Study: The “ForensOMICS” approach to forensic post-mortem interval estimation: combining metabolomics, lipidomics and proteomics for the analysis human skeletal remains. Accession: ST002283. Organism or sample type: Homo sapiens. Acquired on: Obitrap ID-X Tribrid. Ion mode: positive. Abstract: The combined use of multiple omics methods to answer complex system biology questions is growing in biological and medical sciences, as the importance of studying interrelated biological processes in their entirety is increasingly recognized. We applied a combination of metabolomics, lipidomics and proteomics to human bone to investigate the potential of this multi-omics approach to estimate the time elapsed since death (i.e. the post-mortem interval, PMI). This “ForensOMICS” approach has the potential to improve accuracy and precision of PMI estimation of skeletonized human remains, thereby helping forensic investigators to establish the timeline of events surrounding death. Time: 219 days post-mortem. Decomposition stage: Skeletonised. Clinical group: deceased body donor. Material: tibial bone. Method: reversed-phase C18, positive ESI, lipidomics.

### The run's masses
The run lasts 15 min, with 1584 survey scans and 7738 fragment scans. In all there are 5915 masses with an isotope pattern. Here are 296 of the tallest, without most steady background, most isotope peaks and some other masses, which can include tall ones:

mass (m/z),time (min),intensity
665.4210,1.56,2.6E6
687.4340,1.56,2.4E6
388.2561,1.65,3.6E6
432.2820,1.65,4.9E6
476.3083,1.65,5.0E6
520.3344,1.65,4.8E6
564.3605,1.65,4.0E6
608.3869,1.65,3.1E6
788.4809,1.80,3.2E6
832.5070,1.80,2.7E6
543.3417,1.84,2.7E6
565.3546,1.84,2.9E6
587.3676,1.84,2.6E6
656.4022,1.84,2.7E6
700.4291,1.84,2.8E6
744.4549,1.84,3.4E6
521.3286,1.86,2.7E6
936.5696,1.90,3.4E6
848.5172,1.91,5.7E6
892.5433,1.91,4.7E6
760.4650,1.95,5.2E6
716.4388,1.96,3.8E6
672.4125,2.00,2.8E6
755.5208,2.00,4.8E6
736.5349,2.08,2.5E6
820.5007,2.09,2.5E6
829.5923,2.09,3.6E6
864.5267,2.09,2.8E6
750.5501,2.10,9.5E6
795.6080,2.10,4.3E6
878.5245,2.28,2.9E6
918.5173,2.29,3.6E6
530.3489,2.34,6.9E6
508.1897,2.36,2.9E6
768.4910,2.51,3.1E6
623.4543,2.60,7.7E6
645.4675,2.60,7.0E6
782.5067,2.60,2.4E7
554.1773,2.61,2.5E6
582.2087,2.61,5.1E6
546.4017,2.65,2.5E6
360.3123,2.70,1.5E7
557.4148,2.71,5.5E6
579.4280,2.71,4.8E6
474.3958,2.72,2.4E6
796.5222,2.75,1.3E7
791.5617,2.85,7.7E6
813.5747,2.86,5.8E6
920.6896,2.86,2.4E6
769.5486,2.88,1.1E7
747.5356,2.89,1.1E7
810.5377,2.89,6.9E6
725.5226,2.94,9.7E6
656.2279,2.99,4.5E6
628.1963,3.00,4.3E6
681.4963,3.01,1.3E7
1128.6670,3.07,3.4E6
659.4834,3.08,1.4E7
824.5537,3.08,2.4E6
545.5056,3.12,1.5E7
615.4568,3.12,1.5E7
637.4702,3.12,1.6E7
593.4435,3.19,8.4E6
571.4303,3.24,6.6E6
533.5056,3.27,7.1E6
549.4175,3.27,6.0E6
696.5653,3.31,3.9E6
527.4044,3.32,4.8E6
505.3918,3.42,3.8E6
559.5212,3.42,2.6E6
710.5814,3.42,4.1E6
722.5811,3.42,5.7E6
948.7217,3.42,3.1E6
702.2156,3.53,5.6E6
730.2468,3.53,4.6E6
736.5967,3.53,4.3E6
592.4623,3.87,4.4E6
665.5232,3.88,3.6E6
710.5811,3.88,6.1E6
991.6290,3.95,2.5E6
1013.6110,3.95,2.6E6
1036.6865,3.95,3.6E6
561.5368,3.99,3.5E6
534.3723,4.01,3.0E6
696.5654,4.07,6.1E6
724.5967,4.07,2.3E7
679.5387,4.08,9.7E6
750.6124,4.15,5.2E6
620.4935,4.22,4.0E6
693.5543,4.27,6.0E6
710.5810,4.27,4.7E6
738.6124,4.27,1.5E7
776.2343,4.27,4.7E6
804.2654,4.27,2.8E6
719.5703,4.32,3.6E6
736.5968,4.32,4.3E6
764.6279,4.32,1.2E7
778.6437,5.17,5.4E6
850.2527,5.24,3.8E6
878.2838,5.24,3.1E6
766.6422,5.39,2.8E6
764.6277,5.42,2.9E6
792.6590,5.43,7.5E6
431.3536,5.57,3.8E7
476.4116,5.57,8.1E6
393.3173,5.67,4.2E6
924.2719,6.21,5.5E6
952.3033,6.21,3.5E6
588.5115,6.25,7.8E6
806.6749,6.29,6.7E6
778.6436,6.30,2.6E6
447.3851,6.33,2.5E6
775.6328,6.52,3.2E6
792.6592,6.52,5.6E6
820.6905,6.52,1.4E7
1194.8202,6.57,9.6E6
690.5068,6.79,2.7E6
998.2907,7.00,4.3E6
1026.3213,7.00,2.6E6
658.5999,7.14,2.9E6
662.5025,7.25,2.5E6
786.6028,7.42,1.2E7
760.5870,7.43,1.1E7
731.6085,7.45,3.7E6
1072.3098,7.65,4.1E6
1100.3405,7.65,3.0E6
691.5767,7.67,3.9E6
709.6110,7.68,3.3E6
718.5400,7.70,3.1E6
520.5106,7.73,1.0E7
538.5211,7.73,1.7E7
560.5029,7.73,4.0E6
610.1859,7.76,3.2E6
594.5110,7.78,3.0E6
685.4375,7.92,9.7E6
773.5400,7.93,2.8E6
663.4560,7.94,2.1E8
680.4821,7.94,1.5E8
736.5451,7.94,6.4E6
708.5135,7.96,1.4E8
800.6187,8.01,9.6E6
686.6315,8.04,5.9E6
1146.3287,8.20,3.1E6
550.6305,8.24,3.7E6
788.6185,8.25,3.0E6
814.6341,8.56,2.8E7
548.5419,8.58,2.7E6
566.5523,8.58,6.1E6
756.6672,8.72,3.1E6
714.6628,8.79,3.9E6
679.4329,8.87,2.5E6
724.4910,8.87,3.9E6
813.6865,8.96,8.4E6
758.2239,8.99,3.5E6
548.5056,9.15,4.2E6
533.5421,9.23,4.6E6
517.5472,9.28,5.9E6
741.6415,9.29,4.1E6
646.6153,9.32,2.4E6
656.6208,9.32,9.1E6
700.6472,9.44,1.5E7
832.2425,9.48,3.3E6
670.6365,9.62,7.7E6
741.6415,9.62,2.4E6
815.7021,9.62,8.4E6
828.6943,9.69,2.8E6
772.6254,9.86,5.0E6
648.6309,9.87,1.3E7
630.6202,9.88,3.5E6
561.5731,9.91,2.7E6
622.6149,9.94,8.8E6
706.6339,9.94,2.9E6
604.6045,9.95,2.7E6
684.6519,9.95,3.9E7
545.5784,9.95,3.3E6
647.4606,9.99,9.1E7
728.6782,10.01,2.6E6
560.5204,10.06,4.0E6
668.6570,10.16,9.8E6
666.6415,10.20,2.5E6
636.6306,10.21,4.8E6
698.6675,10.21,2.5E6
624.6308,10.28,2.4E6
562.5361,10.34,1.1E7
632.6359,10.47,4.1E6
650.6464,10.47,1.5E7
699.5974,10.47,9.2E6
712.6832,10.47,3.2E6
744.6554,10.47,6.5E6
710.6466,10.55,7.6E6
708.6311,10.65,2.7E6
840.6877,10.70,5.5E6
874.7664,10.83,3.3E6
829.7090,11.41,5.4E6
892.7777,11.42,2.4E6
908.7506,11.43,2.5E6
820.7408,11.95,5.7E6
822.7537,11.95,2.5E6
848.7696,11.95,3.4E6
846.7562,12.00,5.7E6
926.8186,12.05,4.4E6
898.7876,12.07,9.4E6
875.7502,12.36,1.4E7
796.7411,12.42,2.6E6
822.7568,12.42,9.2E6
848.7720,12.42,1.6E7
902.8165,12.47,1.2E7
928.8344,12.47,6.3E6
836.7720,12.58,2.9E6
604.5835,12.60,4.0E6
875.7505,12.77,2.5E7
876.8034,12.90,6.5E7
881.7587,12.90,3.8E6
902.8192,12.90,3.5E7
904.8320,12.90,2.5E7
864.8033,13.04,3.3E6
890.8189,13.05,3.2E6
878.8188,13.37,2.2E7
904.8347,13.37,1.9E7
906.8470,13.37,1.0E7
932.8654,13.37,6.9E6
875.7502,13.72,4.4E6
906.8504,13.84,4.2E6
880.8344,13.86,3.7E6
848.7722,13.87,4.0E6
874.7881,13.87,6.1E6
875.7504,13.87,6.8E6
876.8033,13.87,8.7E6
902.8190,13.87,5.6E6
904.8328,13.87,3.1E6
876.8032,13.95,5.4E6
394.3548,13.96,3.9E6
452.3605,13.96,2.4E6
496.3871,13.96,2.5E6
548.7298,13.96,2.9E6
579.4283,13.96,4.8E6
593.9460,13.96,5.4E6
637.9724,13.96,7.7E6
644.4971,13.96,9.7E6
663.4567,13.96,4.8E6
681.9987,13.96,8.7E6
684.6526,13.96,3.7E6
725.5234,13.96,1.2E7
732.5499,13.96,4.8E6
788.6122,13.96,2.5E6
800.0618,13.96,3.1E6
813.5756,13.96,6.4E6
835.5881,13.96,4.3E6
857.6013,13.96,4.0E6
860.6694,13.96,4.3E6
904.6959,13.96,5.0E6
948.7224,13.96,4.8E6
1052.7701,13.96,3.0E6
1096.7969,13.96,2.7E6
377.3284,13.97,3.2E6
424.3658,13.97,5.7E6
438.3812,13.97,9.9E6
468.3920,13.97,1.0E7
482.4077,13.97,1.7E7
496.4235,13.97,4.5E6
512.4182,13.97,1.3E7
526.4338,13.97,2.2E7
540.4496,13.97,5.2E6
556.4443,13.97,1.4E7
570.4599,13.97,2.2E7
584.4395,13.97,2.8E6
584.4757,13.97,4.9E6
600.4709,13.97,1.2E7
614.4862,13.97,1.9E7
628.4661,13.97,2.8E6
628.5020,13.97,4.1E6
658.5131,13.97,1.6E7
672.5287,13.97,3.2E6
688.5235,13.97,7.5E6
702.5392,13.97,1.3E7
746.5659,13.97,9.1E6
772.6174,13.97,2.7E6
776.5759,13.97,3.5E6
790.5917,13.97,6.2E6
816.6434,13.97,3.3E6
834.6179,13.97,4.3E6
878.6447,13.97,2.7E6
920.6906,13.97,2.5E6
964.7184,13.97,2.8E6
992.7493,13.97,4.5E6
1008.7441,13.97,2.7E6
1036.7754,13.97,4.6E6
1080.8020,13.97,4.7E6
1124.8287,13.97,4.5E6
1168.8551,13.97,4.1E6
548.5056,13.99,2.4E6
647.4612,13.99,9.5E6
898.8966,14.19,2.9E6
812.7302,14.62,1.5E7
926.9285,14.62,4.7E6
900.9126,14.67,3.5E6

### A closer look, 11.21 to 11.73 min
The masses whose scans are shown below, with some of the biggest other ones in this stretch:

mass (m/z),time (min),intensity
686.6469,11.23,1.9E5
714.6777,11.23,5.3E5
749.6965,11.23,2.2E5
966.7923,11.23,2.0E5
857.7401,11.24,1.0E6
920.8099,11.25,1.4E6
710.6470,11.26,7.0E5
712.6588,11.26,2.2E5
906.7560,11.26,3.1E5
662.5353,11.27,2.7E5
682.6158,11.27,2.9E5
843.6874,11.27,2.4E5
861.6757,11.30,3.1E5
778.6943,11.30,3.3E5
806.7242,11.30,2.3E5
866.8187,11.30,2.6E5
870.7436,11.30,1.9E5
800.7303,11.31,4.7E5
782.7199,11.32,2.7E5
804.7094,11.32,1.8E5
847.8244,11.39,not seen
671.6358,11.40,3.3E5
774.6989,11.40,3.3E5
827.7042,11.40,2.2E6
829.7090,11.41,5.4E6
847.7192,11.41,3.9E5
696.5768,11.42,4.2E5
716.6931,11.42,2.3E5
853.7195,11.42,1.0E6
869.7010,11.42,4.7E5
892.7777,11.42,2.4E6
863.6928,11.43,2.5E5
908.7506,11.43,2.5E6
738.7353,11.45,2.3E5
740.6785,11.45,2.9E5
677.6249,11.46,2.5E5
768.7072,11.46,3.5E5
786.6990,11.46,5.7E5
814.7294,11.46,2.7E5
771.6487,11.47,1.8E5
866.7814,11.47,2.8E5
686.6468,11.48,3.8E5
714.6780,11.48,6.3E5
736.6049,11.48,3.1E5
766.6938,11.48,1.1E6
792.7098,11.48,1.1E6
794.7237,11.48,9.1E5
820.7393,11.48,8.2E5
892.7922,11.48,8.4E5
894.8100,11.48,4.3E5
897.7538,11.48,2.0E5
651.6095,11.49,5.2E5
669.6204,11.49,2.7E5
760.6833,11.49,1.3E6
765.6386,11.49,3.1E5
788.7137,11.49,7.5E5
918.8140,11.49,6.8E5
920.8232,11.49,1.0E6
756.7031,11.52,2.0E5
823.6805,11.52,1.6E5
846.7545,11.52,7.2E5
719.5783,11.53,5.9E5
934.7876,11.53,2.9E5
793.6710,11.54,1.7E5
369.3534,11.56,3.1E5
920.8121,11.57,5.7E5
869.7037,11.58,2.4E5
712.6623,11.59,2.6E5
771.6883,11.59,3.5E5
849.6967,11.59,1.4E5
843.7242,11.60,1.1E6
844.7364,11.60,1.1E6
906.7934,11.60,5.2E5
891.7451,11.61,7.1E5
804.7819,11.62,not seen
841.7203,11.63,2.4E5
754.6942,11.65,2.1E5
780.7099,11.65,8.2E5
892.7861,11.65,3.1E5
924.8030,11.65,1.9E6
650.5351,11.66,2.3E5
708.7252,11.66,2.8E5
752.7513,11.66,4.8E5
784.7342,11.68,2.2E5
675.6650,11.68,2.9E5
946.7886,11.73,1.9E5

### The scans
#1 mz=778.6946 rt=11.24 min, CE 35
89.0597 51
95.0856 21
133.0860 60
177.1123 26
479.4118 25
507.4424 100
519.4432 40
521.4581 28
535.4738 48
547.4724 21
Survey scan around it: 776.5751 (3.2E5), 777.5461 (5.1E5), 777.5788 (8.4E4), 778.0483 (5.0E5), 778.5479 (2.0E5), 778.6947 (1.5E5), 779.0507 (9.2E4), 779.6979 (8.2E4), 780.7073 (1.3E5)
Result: Ion C48H92NO6+, likely [M+NH4]+ of C48H88O6; structure open. Likely class: Glycerolipids.
Assigned peaks: 547.4724: C35H63O4+ | 535.4738: C34H63O4+ | 521.4581: C33H61O4+ | 519.4432: C33H59O4+ | 507.4424: C32H59O4+ | 479.4118: C30H55O4+ | 95.0856: C7H11+

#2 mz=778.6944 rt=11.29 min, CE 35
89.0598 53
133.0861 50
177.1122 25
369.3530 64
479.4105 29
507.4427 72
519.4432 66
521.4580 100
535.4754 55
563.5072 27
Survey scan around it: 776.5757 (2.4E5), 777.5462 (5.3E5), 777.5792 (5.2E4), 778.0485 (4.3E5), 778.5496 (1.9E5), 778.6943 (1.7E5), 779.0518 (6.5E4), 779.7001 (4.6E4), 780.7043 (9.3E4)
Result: Ion C48H92NO6+, likely [M+NH4]+ of C48H88O6; structure open. Likely class: Glycerolipids.
Assigned peaks: 521.4580: C33H61O4+ | 519.4432: C33H59O4+ | 507.4427: C32H59O4+ | 479.4105: C30H55O4+ | 369.3530: C27H45+

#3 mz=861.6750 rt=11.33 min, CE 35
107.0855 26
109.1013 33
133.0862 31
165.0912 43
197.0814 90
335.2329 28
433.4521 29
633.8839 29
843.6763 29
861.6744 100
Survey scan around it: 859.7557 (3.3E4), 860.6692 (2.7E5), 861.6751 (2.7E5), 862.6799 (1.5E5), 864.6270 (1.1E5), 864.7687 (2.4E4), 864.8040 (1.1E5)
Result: Fragments with one fitting formula: 109.1013 C8H13+, 107.0855 C8H11+. No formula scored well. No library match.

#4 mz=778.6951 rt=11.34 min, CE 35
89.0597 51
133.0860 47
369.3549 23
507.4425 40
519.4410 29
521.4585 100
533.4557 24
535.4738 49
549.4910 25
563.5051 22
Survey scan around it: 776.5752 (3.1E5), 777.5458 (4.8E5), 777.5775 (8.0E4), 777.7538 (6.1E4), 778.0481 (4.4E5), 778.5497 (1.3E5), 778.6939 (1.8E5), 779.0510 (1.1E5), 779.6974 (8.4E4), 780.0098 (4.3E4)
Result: Ion C48H92NO6+, likely [M+NH4]+ of C48H88O6; structure open. Likely class: Glycerolipids.
Assigned peaks: 563.5051: C36H67O4+ | 535.4738: C34H63O4+ | 533.4557: C34H61O4+ | 521.4585: C33H61O4+ | 519.4410: C33H59O4+ | 507.4425: C32H59O4+

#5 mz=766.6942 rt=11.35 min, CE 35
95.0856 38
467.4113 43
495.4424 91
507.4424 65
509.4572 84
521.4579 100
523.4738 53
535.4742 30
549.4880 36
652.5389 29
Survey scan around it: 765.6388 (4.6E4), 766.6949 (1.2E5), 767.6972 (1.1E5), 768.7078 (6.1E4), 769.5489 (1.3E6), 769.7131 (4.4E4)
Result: Lipid: TG 44:1 (C47H88O6, [M+NH4]+).
Assigned peaks: 549.4880: C35H65O4+ | 535.4742: C34H63O4+ | 523.4738: C33H63O4+ | 521.4579: C33H61O4+ | 509.4572: C32H61O4+ | 507.4424: C32H59O4+ | 495.4424: C31H59O4+ | 467.4113: C29H55O4+ | 95.0856: C7H11+

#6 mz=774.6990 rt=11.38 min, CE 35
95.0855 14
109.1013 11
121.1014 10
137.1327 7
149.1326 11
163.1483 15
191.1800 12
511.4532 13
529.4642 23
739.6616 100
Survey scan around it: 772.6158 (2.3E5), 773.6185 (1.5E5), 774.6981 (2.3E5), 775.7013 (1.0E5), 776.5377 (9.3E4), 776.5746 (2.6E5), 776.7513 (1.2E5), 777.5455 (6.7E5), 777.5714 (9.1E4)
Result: Best ion formula, uncertain: C49H92NO5+.
Assigned peaks: 739.6616: C49H87O4+ (H2O + NH3 lost) | 191.1800: C14H23+ | 163.1483: C12H19+ | 149.1326: C11H17+ | 137.1327: C10H17+ | 121.1014: C9H13+ | 109.1013: C8H13+ | 95.0855: C7H11+

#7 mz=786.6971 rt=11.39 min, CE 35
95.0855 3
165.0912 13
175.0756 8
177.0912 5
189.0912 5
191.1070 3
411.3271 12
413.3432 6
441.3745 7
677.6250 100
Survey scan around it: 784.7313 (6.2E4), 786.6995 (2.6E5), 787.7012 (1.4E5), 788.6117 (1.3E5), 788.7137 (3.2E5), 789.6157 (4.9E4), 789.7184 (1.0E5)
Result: Ion C50H92NO5+, likely [M+NH4]+ of C50H88O5; structure open. Likely class: Prenol lipids.
Assigned peaks: 677.6250: C47H81O2+ | 441.3745: C30H49O2+ | 413.3432: C28H45O2+ | 411.3271: C28H43O2+ | 189.0912: C12H13O2+ | 177.0912: C11H13O2+ | 175.0756: C11H11O2+ | 165.0912: C10H13O2+

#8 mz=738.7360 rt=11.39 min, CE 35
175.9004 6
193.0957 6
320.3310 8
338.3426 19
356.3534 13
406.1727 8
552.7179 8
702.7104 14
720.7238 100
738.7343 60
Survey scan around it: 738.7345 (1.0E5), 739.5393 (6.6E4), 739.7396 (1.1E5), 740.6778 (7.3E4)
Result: A weak lead: Cer 47:0;O3, C47H95NO4, [M+H]+.
Assigned peaks: 738.7343: precursor | 720.7238: C47H94NO3+ (H2O lost) | 702.7104: C47H92NO2+ (2 H2O lost) | 356.3534: C22H46NO2+ | 338.3426: C22H44NO+ | 320.3310: C22H42N+

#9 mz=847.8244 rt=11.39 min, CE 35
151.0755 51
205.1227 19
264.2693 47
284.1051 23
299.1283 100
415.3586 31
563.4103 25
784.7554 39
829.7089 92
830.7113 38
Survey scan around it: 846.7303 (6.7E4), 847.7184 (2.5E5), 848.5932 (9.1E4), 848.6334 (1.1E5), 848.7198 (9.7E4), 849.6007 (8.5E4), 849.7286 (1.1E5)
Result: No formula scored well. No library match.

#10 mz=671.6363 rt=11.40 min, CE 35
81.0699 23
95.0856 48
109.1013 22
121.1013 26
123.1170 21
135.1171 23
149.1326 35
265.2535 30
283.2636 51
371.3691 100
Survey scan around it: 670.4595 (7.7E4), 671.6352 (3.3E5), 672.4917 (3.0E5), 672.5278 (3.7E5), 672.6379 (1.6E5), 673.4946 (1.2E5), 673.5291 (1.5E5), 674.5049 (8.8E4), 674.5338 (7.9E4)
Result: Best ion formula, uncertain: C45H83O3+.
Structure candidates for C45H82O3 [M+H]+, most likely first: CCCCCCC(O)CCCCCCCCCCC(=O)OC1CCC2(C)C(CCC3C2CCC2(C)C(C(C)CCCC(C)C)CCC32)C1 19% | CCCCCCC(O)CCCCCCCCCCC(=O)OCC(C)CCCC(C)C1CCC2C3CCC4CCCCC4(C)C3CCC12C (in silico) 4% | none of these 77%
Assigned peaks: 283.2636: C18H35O2+ | 265.2535: C18H33O+ | 149.1326: C11H17+ | 135.1171: C10H15+ | 123.1170: C9H15+ | 121.1013: C9H13+ | 109.1013: C8H13+ | 95.0856: C7H11+ | 81.0699: C6H9+

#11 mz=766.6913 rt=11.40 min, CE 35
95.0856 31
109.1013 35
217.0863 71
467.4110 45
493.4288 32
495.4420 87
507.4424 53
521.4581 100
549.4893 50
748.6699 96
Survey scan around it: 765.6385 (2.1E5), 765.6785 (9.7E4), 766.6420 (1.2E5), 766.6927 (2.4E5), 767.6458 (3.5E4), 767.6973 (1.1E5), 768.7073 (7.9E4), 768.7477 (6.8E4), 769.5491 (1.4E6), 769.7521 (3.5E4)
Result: Level 3: TG 44:1 | C47H88O6 | [M+NH4]+.
Assigned peaks: 549.4893: C35H65O4+ | 521.4581: C33H61O4+ | 507.4424: C32H59O4+ | 495.4420: C31H59O4+ | 467.4110: C29H55O4+ | 217.0863: C13H13O3+ | 109.1013: C8H13+ | 95.0856: C7H11+

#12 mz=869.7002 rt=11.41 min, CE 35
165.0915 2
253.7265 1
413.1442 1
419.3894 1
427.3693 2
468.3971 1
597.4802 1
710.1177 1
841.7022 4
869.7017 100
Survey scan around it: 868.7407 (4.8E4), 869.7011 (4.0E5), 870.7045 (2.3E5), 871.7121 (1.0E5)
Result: Mass differences fit CO to 841.7022. Fragments with one fitting formula: 165.0915 C10H13O2+. No formula scored well. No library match.

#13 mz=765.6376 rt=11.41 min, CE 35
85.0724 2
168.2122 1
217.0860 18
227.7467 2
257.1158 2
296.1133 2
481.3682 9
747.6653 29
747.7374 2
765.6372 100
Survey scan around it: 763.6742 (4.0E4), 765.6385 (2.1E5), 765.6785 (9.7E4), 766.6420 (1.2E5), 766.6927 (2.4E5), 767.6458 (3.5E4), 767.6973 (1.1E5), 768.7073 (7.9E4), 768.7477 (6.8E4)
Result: Ion formula C48H86NaO5+; adduct and structure open. This ion alone may not settle the call.

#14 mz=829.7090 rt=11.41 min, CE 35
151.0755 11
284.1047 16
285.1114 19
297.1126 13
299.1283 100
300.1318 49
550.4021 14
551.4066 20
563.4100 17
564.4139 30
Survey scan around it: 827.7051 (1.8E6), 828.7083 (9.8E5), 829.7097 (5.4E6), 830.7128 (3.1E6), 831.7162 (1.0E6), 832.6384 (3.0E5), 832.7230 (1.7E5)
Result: Best ion formula, uncertain: C56H93O4+.
Assigned peaks: 563.4100: C37H55O4+ | 550.4021: C36H54O4+• | 299.1283: C18H19O4+ | 297.1126: C18H17O4+ | 285.1114: C17H17O4+ | 284.1047: C17H16O4+• | 151.0755: C9H11O2+

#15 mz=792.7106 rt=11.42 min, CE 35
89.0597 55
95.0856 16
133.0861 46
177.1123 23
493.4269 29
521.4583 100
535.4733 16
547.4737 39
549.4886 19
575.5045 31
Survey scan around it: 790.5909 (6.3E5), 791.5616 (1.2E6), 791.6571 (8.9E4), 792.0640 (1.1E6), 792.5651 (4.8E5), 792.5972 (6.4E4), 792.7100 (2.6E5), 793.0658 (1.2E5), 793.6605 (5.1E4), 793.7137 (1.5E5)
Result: Best ion formula, uncertain: C49H94NO6+.
Assigned peaks: 575.5045: C37H67O4+ | 549.4886: C35H65O4+ | 547.4737: C35H63O4+ | 535.4733: C34H63O4+ | 521.4583: C33H61O4+ | 493.4269: C31H57O4+ | 95.0856: C7H11+

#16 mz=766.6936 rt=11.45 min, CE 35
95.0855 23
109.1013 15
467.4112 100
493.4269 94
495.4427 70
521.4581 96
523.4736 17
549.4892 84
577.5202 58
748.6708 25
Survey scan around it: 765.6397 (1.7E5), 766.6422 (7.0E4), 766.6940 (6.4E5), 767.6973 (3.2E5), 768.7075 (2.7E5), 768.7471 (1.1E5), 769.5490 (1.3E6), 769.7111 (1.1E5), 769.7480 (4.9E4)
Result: triacylglycerol; TG 44:1; C47H88O6; [M+NH4]+.
Assigned peaks: 577.5202: C37H69O4+ | 549.4892: C35H65O4+ | 523.4736: C33H63O4+ | 521.4581: C33H61O4+ | 495.4427: C31H59O4+ | 493.4269: C31H57O4+ | 467.4112: C29H55O4+ | 109.1013: C8H13+ | 95.0855: C7H11+

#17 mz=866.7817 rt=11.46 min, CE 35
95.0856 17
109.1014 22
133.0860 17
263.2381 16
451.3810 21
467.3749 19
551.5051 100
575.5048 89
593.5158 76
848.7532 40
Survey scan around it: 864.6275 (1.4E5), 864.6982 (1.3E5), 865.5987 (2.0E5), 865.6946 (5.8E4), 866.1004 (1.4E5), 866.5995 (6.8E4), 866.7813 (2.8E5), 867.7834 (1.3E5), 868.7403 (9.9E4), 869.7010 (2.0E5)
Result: Ion formula C53H104NO7+; adduct and structure open.
Assigned peaks: 593.5158: C37H69O5+ | 551.5051: C35H67O4+ | 467.3749: C28H51O5+ | 451.3810: C31H49NO+• | 263.2381: C18H31O+ | 109.1014: C8H13+ | 95.0856: C7H11+

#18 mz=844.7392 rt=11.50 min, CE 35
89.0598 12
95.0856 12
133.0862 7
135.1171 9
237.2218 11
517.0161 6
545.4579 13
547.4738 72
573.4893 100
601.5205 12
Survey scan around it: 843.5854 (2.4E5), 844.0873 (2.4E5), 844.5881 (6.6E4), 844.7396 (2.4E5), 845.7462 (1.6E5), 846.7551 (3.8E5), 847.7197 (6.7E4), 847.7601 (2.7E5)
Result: Level 3: TG 50:4 | C53H94O6 | [M+NH4]+.
Assigned peaks: 601.5205: C39H69O4+ | 573.4893: C37H65O4+ | 547.4738: C35H63O4+ | 545.4579: C35H61O4+ | 237.2218: C16H29O+ | 135.1171: C10H15+ | 95.0856: C7H11+

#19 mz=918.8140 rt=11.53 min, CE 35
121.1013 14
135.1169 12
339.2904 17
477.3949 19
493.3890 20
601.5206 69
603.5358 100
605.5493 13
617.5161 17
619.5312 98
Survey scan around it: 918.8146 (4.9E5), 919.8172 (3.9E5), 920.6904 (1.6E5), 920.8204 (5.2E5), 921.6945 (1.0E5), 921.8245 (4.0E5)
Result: Ion C57H108NO7+, likely [M+NH4]+ of C57H104O7; structure open.
Assigned peaks: 619.5312: C39H71O5+ | 617.5161: C39H69O5+ | 605.5493: C39H73O4+ | 603.5358: C39H71O4+ | 601.5206: C39H69O4+ | 493.3890: C30H53O5+ | 477.3949: C30H53O4+ | 339.2904: C21H39O3+ | 135.1169: C10H15+ | 121.1013: C9H13+

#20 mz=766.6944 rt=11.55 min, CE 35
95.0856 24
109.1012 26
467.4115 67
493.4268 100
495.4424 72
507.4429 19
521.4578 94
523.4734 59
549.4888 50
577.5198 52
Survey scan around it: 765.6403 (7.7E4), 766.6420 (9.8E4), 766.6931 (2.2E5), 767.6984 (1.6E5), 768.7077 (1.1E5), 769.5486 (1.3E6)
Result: [M+NH4]+ of TG 44:1, C47H88O6 (rule-based lipid annotation).
Assigned peaks: 577.5198: C37H69O4+ | 549.4888: C35H65O4+ | 523.4734: C33H63O4+ | 521.4578: C33H61O4+ | 507.4429: C32H59O4+ | 495.4424: C31H59O4+ | 493.4268: C31H57O4+ | 467.4115: C29H55O4+ | 109.1012: C8H13+ | 95.0856: C7H11+

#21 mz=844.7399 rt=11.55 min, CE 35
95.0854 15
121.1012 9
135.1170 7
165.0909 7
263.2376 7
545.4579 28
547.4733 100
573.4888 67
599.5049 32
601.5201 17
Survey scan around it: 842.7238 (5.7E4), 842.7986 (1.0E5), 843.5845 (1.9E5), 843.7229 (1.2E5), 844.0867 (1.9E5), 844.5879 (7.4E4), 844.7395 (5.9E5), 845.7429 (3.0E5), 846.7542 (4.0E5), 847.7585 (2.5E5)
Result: Level 3: TG 50:4 | C53H94O6 | [M+NH4]+.
Assigned peaks: 601.5201: C39H69O4+ | 599.5049: C39H67O4+ | 573.4888: C37H65O4+ | 547.4733: C35H63O4+ | 545.4579: C35H61O4+ | 263.2376: C18H31O+ | 165.0909: C10H13O2+ | 135.1170: C10H15+ | 121.1012: C9H13+ | 95.0854: C7H11+

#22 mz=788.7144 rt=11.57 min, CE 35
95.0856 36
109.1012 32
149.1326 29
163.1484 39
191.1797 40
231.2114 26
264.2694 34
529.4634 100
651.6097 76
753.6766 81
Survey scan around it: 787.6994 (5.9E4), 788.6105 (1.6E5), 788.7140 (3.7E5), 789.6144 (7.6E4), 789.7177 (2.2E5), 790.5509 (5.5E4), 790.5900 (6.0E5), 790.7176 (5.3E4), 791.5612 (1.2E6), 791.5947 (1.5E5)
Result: Best ion formula, uncertain: C50H94NO5+.
Assigned peaks: 753.6766: C50H89O4+ (H2O + NH3 lost) | 529.4634: C35H61O3+ | 264.2694: C18H34N+ | 231.2114: C17H27+ | 191.1797: C14H23+ | 163.1484: C12H19+ | 149.1326: C11H17+ | 109.1012: C8H13+ | 95.0856: C7H11+

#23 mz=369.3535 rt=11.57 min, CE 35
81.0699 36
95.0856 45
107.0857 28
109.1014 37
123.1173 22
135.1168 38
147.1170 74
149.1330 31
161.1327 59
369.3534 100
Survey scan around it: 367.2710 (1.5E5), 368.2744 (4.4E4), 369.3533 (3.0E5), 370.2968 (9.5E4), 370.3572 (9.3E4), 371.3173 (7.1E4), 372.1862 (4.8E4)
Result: Ion formula C27H45+; adduct and structure open. Likely class: Steroids and steroid derivatives.
Assigned peaks: 369.3534: precursor | 161.1327: C12H17+ | 149.1330: C11H17+ | 147.1170: C11H15+ | 135.1168: C10H15+ | 123.1173: C9H15+ | 109.1014: C8H13+ | 107.0857: C8H11+ | 95.0856: C7H11+ | 81.0699: C6H9+

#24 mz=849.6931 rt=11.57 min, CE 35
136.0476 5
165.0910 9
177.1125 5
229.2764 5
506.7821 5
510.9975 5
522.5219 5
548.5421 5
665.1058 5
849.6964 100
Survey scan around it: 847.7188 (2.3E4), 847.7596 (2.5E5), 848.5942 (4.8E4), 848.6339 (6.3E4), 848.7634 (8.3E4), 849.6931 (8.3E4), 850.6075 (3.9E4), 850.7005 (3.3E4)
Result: Best ion formula, uncertain: C53H94NaO6+. A better scan would help confirm this.

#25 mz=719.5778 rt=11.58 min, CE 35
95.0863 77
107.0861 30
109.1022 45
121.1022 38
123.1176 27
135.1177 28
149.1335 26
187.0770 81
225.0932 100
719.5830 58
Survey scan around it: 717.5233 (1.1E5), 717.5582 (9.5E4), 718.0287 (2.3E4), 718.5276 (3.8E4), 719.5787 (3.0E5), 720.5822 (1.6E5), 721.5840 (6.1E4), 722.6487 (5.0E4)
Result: Fragments with one fitting formula: 123.1176 C9H15+, 107.0861 C8H11+. No formula scored well. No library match.

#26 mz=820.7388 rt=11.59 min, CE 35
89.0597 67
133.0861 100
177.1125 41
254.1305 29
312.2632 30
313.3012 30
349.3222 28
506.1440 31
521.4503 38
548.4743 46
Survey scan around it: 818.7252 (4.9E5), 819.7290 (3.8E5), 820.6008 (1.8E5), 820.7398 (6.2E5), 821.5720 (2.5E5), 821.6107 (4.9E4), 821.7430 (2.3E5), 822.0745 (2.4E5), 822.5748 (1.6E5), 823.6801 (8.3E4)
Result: Best ion formula, uncertain: C51H98NO6+. A better scan would help confirm this.

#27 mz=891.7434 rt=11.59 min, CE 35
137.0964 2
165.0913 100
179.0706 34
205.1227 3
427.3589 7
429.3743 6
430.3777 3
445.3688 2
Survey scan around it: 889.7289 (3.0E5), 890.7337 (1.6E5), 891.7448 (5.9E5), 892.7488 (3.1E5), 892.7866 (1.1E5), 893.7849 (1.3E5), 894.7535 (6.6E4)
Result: Ion formula C56H100NaO6+; adduct and structure open. This ion alone may not settle the call.
Assigned peaks: 429.3743: C29H49O2+ | 427.3589: C29H47O2+ | 179.0706: C10H11O3+ | 165.0913: C10H13O2+

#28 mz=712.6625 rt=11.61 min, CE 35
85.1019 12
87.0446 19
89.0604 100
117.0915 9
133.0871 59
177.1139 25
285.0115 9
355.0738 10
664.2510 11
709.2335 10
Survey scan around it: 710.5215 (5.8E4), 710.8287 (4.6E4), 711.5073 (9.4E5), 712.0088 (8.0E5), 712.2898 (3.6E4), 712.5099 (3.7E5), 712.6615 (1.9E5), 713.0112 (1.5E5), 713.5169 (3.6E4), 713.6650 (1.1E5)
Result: Fragments with one fitting formula: 117.0915 C6H13O2+, 87.0446 C4H7O2+. No formula scored well. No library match. The spectrum may be mixed.

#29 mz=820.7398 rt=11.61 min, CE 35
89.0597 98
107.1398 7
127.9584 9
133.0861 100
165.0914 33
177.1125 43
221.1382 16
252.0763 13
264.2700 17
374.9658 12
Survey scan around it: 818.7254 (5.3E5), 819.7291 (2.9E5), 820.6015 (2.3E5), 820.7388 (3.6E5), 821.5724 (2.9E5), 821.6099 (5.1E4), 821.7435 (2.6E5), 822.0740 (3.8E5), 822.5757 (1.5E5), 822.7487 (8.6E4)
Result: Best ion formula, uncertain: C51H98NO6+.
Assigned peaks: 165.0914: C10H13O2+

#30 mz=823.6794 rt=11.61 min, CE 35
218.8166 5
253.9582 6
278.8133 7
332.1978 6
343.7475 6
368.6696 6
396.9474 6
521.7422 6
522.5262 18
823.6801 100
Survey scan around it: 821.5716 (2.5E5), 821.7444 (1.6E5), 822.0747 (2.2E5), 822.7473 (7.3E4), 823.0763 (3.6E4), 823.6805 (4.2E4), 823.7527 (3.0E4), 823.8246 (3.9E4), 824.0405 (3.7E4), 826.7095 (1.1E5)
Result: Best ion formula, uncertain: C51H92NaO6+. A better scan would help confirm this. The spectrum may be mixed.

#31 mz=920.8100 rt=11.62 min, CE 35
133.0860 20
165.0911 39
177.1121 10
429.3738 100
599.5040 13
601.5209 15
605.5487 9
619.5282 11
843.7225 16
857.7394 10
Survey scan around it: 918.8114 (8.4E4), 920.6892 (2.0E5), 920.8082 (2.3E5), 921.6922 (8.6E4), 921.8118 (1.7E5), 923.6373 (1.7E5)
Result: Best ion formula, uncertain: C60H106NO5+. This ion alone may not settle the call.
Assigned peaks: 857.7394: C58H97O4+ | 843.7225: C57H95O4+ | 619.5282: C39H71O5+ | 601.5209: C39H69O4+ | 599.5040: C39H67O4+ | 429.3738: C29H49O2+ | 165.0911: C10H13O2+

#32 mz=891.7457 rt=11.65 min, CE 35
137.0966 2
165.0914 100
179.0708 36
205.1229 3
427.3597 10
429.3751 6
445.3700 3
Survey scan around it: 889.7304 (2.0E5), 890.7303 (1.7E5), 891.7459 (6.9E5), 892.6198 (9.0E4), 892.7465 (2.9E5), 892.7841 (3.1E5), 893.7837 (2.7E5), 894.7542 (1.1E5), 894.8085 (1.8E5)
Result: Best ion formula, uncertain: C56H100NaO6+. This ion alone may not settle the call.
Assigned peaks: 179.0708: C10H11O3+ | 165.0914: C10H13O2+

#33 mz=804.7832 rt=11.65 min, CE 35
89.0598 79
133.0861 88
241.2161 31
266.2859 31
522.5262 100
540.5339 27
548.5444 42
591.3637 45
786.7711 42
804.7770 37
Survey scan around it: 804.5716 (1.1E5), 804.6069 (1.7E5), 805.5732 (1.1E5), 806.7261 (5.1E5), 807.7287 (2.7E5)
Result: Best ion formula, uncertain: C52H102NO4+. A better scan would help confirm this.
Assigned peaks: 804.7770: precursor | 786.7711: C52H100NO3+ (H2O lost) | 540.5339: C34H70NO3+ | 522.5262: C34H68NO2+ | 241.2161: C15H29O2+

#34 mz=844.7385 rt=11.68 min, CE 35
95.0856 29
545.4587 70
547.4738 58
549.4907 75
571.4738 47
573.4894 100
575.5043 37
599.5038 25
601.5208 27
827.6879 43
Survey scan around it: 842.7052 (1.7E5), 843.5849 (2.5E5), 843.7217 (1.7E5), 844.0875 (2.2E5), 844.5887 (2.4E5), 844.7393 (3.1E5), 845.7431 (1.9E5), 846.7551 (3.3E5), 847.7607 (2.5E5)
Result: triacylglycerol; TG 50:4; C53H94O6; [M+NH4]+.
Assigned peaks: 601.5208: C39H69O4+ | 599.5038: C39H67O4+ | 575.5043: C37H67O4+ | 573.4894: C37H65O4+ | 571.4738: C37H63O4+ | 547.4738: C35H63O4+ | 545.4587: C35H61O4+ | 95.0856: C7H11+

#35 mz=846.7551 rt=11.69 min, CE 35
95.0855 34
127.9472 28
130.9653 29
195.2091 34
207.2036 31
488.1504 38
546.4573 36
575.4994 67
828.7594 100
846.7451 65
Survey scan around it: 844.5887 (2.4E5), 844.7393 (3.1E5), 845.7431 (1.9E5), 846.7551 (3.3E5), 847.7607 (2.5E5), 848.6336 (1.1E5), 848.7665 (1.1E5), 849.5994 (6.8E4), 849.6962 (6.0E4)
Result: Best ion formula, uncertain: C53H100NO6+. A better scan would help confirm this. Some main peaks are unassigned, so the spectrum may be mixed.

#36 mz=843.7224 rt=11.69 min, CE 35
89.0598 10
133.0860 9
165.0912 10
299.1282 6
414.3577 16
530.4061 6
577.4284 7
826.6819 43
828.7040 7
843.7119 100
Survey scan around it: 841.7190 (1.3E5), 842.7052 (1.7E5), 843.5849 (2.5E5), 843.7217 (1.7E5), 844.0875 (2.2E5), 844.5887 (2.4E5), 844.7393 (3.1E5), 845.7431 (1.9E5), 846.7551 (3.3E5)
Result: Fragments with one fitting formula: 89.0598 C4H9O2+. No formula scored well. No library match. The spectrum may be mixed.

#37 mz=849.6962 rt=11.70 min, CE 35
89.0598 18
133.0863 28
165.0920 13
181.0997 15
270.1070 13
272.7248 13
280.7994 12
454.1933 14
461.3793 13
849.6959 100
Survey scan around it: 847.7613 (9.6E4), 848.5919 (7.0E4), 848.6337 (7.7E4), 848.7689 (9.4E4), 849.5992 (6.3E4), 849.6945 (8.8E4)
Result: Ion C53H94NaO6+, likely [M+Na]+ of C53H94O6; structure open. A better scan would help confirm this.
Assigned peaks: 849.6959: precursor | 461.3793: C33H49O+ | 165.0920: C10H13O2+

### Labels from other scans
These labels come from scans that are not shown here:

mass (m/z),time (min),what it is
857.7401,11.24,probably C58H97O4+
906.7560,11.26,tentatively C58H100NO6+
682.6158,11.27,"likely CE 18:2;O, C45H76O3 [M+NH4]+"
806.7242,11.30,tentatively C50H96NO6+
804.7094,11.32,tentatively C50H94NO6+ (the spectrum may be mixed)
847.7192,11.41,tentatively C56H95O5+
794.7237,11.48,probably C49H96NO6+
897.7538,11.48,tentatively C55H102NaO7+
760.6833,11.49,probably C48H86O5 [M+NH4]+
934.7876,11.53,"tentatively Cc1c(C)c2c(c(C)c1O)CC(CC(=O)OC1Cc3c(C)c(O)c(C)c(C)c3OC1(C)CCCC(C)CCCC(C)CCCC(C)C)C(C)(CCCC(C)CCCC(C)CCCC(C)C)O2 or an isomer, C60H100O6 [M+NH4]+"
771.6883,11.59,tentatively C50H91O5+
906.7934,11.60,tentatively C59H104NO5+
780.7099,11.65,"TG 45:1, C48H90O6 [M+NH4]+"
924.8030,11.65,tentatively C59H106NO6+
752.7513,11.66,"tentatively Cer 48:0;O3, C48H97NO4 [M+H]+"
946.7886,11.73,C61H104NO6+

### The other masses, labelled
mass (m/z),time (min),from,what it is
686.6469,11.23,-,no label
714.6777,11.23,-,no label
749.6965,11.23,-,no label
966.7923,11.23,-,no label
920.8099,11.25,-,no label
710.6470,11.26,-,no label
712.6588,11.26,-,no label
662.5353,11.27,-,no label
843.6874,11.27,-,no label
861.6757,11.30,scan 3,no label
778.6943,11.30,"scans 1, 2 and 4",probably C48H88O6 [M+NH4]+
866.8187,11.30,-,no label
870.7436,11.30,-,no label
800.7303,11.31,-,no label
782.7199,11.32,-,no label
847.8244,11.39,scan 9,no label
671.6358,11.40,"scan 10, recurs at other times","tentatively C45H83O3+ (perhaps background, or a peak's tail)"
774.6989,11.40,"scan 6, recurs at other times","tentatively C49H92NO5+ (perhaps background, or a peak's tail)"
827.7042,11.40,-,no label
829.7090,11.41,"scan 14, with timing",probably [M+H-H2O]+ of the molecule that gives 847.7192 (tentatively C56H94O5)
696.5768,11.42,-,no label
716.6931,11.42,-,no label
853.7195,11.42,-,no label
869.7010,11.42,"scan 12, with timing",probably [M+Na]+ of the molecule that gives 847.7192 (tentatively C56H94O5)
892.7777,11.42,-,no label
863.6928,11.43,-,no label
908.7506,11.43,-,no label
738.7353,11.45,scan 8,"tentatively Cer 47:0;O3, C47H95NO4 [M+H]+"
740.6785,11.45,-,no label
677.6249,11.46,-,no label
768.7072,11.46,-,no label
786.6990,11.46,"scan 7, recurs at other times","probably C50H88O5 [M+NH4]+ (perhaps background, or a peak's tail)"
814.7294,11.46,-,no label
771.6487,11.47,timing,probably [M+Na]+ of the molecule that gives 766.6938 (TG 44:1)
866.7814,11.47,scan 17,C53H104NO7+
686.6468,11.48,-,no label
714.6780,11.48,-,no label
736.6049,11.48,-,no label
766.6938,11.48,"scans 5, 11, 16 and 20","TG 44:1, C47H88O6 [M+NH4]+"
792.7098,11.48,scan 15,tentatively C49H94NO6+
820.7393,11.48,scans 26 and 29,tentatively C51H98NO6+
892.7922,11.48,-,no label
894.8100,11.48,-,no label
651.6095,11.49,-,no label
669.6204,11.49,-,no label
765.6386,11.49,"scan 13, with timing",probably [M+Na]+ of the molecule that gives 760.6833 (C48H86O5)
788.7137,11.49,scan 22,tentatively C50H94NO5+
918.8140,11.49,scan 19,probably C57H104O7 [M+NH4]+
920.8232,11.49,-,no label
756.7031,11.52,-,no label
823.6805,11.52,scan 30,tentatively C51H92NaO6+ (the spectrum may be mixed)
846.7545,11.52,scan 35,tentatively C53H100NO6+ (the spectrum may be mixed)
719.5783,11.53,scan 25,no label
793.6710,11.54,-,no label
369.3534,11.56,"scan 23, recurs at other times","C27H45+ (perhaps background, or a peak's tail)"
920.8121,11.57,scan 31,tentatively C60H106NO5+
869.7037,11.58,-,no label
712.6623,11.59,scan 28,no label
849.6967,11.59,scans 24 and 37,probably C53H94O6 [M+Na]+
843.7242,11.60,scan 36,no label
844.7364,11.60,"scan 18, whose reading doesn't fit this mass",no label
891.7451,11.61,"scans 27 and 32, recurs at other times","probably C56H100NaO6+ (perhaps background, or a peak's tail)"
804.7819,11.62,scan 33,"tentatively C52H102NO4+ (not in the survey scan, so doubtful)"
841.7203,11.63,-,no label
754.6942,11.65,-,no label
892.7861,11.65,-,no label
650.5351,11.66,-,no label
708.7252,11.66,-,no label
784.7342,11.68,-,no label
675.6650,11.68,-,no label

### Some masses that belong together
- At 11.41 min, 3 masses probably come from one molecule, C56H94O5: 847.7192 [M+H]+, 869.7010 [M+Na]+ and 829.7090 [M+H-H2O]+.
- At 11.48 min, 2 masses probably come from one molecule, TG 44:1 (C47H88O6): 766.6938 [M+NH4]+ and 771.6487 [M+Na]+.
- At 11.49 min, 2 masses probably come from one molecule, C48H86O5: 760.6833 [M+NH4]+ and 765.6386 [M+Na]+.